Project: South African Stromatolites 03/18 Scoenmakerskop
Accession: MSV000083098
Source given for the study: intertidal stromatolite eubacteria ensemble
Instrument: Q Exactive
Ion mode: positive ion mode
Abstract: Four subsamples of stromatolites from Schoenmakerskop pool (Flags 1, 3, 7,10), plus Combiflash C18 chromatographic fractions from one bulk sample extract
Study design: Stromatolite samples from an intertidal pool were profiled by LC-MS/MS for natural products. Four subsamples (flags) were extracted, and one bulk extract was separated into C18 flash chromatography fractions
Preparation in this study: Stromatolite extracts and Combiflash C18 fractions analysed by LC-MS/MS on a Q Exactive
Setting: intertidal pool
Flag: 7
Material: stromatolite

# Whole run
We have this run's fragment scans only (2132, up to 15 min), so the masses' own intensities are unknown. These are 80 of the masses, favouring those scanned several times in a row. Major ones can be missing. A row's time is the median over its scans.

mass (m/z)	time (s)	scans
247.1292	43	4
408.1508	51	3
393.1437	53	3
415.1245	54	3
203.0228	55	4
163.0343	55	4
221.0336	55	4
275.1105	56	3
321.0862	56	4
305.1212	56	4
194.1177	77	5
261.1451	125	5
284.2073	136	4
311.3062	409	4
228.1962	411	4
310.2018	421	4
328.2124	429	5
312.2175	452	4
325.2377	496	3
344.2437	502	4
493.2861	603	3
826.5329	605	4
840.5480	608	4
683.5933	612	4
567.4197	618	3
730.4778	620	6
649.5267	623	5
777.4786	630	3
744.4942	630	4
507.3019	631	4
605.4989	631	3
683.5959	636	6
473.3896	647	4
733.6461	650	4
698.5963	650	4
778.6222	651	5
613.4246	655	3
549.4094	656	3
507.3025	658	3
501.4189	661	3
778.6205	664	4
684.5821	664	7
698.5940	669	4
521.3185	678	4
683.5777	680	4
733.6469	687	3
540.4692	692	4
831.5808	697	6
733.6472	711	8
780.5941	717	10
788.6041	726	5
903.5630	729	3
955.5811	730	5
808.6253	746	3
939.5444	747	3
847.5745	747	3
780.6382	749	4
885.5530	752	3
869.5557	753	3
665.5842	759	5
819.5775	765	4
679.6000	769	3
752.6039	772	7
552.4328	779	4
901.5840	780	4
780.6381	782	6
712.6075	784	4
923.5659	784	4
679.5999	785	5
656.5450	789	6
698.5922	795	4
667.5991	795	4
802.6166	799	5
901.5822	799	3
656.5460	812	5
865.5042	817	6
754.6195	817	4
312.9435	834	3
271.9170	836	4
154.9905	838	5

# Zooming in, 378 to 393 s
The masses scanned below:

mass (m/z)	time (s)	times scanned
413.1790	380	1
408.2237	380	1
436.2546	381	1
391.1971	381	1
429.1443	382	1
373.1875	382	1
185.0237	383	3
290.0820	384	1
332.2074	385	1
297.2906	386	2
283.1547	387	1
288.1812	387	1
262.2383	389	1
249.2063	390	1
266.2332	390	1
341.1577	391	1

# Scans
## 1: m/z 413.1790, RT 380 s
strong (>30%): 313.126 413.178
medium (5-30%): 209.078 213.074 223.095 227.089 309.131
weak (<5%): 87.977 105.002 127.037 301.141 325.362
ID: C18H30NaO9+; most likely C18H30O9 as [M+Na]+. No structure assigned.
Annotated peaks: m/z 127.037 C4H8NaO3+ | m/z 209.078 C9H14NaO4+ | m/z 213.074 C8H14NaO5+ | m/z 223.095 C10H16NaO4+ | m/z 227.089 C9H16NaO5+ | m/z 309.131 C14H22NaO6+ | m/z 313.126 C13H22NaO7+ | m/z 413.178 precursor
Ranked candidates for C18H30O9 [M+Na]+: CCOC(=O)CC(C)OC(=O)CC(C)OC(=O)CC(C)OC(=O)CC(C)O (in silico): 19% | other: 81%

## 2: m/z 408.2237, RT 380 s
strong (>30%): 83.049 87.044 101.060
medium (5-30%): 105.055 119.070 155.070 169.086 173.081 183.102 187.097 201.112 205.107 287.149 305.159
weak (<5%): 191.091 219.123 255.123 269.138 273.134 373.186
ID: Appears at about the same time as scan 1, and together they fit one molecule, C18H30O9, as [M+Na]+ there and [M+NH4]+ here. The ion is then C18H34NO9+.
Annotated peaks: m/z 83.049 C5H7O+ | m/z 87.044 C4H7O2+ | m/z 101.060 C5H9O2+ | m/z 105.055 C4H9O3+ | m/z 119.070 C5H11O3+ | m/z 155.070 C8H11O3+ | m/z 169.086 C9H13O3+ | m/z 173.081 C8H13O4+ | m/z 183.102 C10H15O3+ | m/z 187.097 C9H15O4+ | m/z 201.112 C10H17O4+ | m/z 205.107 C9H17O5+ | m/z 219.123 C10H19O5+ | m/z 273.134 C13H21O6+ | m/z 287.149 C14H23O6+ | m/z 305.159 C14H25O7+

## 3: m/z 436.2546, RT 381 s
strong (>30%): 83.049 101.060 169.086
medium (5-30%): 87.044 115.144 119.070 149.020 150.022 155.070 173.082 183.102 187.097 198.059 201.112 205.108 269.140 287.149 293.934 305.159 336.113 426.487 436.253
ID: C20H38NO9+; most likely C20H34O9 as [M+NH4]+. No structure assigned.
Annotated peaks: m/z 83.049 C5H7O+ | m/z 87.044 C4H7O2+ | m/z 101.060 C5H9O2+ | m/z 119.070 C5H11O3+ | m/z 155.070 C8H11O3+ | m/z 169.086 C9H13O3+ | m/z 173.082 C8H13O4+ | m/z 183.102 C10H15O3+ | m/z 187.097 C9H15O4+ | m/z 201.112 C10H17O4+ | m/z 287.149 C14H23O6+ | m/z 305.159 C14H25O7+ | m/z 436.253 precursor

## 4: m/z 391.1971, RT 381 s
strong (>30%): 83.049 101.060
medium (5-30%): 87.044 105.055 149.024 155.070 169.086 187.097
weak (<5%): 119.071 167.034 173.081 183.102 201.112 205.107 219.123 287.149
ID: Comes out with scan 1, and the two masses fit one molecule, C18H30O9, as [M+Na]+ there and [M+H]+ here. The ion is then C18H31O9+.
Annotated peaks: m/z 83.049 C5H7O+ | m/z 87.044 C4H7O2+ | m/z 101.060 C5H9O2+ | m/z 105.055 C4H9O3+ | m/z 119.071 C5H11O3+ | m/z 149.024 C8H5O3+ | m/z 155.070 C8H11O3+ | m/z 169.086 C9H13O3+ | m/z 187.097 C9H15O4+ | m/z 205.107 C9H17O5+

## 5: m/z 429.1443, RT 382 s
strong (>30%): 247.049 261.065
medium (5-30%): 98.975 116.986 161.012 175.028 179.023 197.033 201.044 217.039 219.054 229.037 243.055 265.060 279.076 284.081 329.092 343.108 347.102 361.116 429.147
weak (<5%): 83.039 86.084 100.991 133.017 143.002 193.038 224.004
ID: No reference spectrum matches. Candidate ion formulas, none certain: C17H25N4O7S+ 0.18.

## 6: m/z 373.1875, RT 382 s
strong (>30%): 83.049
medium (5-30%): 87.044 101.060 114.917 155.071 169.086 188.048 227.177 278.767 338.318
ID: Tentative composition C18H29O8+. Another ion of the same compound would help confirm this.
Annotated peaks: m/z 83.049 C5H7O+ | m/z 87.044 C4H7O2+ | m/z 101.060 C5H9O2+ | m/z 155.071 C8H11O3+ | m/z 169.086 C9H13O3+

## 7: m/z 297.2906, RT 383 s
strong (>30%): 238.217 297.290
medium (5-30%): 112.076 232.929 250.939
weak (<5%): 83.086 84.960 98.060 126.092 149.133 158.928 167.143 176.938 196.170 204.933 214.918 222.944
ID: Composition C18H37N2O+; not identified further.
Annotated peaks: m/z 112.076 C6H10NO+ | m/z 238.217 C15H28NO+ loss of C3H9N | m/z 297.290 precursor

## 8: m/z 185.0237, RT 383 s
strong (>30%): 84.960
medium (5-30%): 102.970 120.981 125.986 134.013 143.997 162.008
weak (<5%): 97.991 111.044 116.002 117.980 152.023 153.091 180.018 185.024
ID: Reads as calcium adduct ion (CaC5H9N2O3+).

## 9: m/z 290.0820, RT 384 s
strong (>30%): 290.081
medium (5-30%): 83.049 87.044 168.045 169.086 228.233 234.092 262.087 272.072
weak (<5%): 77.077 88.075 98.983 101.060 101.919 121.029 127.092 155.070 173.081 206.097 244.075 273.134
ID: Tentative composition C18H12NO3+.

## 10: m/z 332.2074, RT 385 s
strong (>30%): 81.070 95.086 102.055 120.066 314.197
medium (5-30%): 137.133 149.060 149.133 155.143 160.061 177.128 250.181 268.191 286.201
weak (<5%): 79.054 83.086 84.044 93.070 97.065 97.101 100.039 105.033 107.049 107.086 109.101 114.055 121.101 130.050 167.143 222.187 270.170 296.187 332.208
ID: C16H30NO6+; most likely C16H29NO6 as [M+H]+. No structure assigned.
Annotated peaks: m/z 81.070 C6H9+ | m/z 83.086 C6H11+ | m/z 93.070 C7H9+ | m/z 95.086 C7H11+ | m/z 102.055 C4H8NO2+ | m/z 107.086 C8H11+ | m/z 120.066 C4H10NO3+ | m/z 137.133 C10H17+ | m/z 149.060 C9H9O2+ | m/z 149.133 C11H17+ | m/z 155.143 C10H19O+ | m/z 160.061 C6H10NO4+ | m/z 177.128 C12H17O+ | m/z 250.181 C15H24NO2+ | m/z 268.191 C15H26NO3+ loss of CH2O2 + H2O | m/z 286.201 C15H28NO4+ loss of CH2O2 | m/z 296.187 C16H26NO4+ loss of 2 H2O | m/z 314.197 C16H28NO5+ loss of H2O | m/z 332.208 precursor

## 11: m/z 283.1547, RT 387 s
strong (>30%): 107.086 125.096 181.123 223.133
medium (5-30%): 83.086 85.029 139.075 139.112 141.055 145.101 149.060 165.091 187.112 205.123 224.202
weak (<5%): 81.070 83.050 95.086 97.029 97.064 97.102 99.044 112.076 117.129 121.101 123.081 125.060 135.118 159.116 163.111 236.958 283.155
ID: C15H23O5+; most likely C15H22O5 as [M+H]+. No structure assigned.
Annotated peaks: m/z 83.086 C6H11+ | m/z 85.029 C4H5O2+ | m/z 107.086 C8H11+ | m/z 121.101 C9H13+ | m/z 125.096 C8H13O+ | m/z 139.075 C8H11O2+ | m/z 139.112 C9H15O+ | m/z 141.055 C7H9O3+ | m/z 145.101 C11H13+ | m/z 149.060 C9H9O2+ | m/z 165.091 C10H13O2+ | m/z 181.123 C11H17O2+ | m/z 187.112 C13H15O+ | m/z 205.123 C13H17O2+ loss of C2H6O3 | m/z 223.133 C13H19O3+ loss of C2H4O2 | m/z 283.155 precursor

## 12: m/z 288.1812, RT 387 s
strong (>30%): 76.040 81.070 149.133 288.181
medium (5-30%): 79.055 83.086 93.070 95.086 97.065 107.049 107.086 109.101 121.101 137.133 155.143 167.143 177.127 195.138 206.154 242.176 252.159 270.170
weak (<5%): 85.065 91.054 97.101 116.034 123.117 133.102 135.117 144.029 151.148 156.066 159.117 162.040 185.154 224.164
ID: Level 3: related to the [M+H]+ ion of 3-hydroxyundecanoyl glycine, CCCCCCCCC(O)CC(=O)NCC(=O)O, with +CO (+27.9949 Da). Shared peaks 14, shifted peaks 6. Formula C14H25NO5, [M+H]+. The scaffold is a hypothesis.
Annotated peaks: m/z 76.040 C2H6NO2+ | m/z 79.055 C6H7+ | m/z 81.070 C6H9+ | m/z 83.086 C6H11+ | m/z 85.065 C5H9O+ | m/z 93.070 C7H9+ | m/z 95.086 C7H11+ | m/z 97.065 C6H9O+ | m/z 97.101 C7H13+ | m/z 107.049 C7H7O+ | m/z 107.086 C8H11+ | m/z 109.101 C8H13+ | m/z 121.101 C9H13+ | m/z 123.117 C9H15+ | m/z 149.133 C11H17+ | m/z 167.143 C11H19O+ | m/z 177.127 C12H17O+ | m/z 195.138 C12H19O2+ loss of C2H7NO3 | m/z 224.164 C13H22NO2+ loss of CH2O2 + H2O | m/z 242.176 C13H24NO3+ loss of CH2O2 | m/z 270.170 C14H24NO4+ loss of H2O | m/z 288.181 precursor

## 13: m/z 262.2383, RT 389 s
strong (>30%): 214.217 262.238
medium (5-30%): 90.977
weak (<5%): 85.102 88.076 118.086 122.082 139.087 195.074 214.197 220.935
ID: Composition C14H32NO3+; not identified further.
Annotated peaks: m/z 85.102 C6H13+ | m/z 88.076 C4H10NO+ | m/z 118.086 C5H12NO2+ | m/z 122.082 C4H12NO3+ | m/z 214.217 C13H28NO+ loss of CH4O2 | m/z 262.238 precursor
Ranked candidates for C14H32NO3 [M]+: CCCCCCCCCC[N+](O)(CCO)CCO (in silico): 15% | other: 85%

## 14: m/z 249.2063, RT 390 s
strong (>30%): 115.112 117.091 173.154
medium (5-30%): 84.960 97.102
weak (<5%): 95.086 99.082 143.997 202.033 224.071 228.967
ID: C13H29O4+; most likely C13H28O4 as [M+H]+. No structure assigned. Likely class: Organooxygen compounds.
Annotated peaks: m/z 97.102 C7H13+ | m/z 115.112 C7H15O+ | m/z 117.091 C6H13O2+ | m/z 173.154 C10H21O2+ loss of C3H8O2

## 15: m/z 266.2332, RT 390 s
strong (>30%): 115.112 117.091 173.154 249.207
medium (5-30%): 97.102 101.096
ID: Appears at about the same time as scan 14, and together they fit one molecule, C13H28O4, as [M+H]+ there and [M+NH4]+ here. Likely Tri(propylene glycol) butyl ether, CCCCOCC(C)OCC(C)OCC(C)O or a close isomer (C13H28O4, [M+NH4]+). Likely class: Organooxygen compounds.
Annotated peaks: m/z 97.102 C7H13+ | m/z 101.096 C6H13O+ | m/z 115.112 C7H15O+ | m/z 117.091 C6H13O2+ | m/z 173.154 C10H21O2+ | m/z 249.207 C13H29O4+ loss of NH3
Ranked candidates for C13H28O4 [M+NH4]+: Tri(propylene glycol) butyl ether, CCCCOCC(C)OCC(C)OCC(C)O: 35% | 3-[3-(3-butoxypropoxy)propoxy]propan-1-ol, CCCCOCCCOCCCOCCCO: 8% | other: 57%

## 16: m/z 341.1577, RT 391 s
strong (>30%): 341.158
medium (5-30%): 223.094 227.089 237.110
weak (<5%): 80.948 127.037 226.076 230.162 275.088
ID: Composition C15H26NaO7+; not identified further.
Annotated peaks: m/z 127.037 C4H8NaO3+ | m/z 223.094 C10H16NaO4+ | m/z 227.089 C9H16NaO5+ | m/z 237.110 C11H18NaO4+ | m/z 341.158 precursor

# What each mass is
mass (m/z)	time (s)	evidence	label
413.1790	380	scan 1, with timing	probably [M+Na]+ of the molecule that gives 391.1971 (C18H30O9)
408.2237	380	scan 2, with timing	probably [M+NH4]+ of the molecule that gives 391.1971 (C18H30O9)
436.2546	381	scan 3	probably C20H34O9 [M+NH4]+
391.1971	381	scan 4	probably C18H30O9 [M+H]+
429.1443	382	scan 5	unlabelled
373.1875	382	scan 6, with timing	probably [M+H-H2O]+ of the molecule that gives 391.1971 (C18H30O9)
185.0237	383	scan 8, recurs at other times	probably a calcium adduct ion (perhaps background, or a peak's tail)
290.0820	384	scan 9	tentatively C18H12NO3+
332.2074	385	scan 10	probably C16H29NO6 [M+H]+
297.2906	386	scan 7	C18H37N2O+
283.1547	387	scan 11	probably C15H22O5 [M+H]+
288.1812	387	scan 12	probably C14H25NO5 [M+H]+
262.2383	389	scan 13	C14H32NO3+
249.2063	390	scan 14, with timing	probably [M+H]+ of the molecule that gives 266.2332 (likely Tri(propylene glycol) butyl ether or an isomer), usually a lab contaminant
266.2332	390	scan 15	likely Tri(propylene glycol) butyl ether or an isomer, C13H28O4 [M+NH4]+, usually a lab contaminant
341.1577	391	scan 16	C15H26NaO7+

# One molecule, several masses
- At 381 s, 4 masses probably come from one molecule, C18H30O9: 391.1971 [M+H]+, 413.1790 [M+Na]+, 408.2237 [M+NH4]+ and 373.1875 [M+H-H2O]+.
- At 390 s, 2 masses probably come from one molecule, likely Tri(propylene glycol) butyl ether or an isomer (C13H28O4), usually a lab contaminant: 266.2332 [M+NH4]+ and 249.2063 [M+H]+.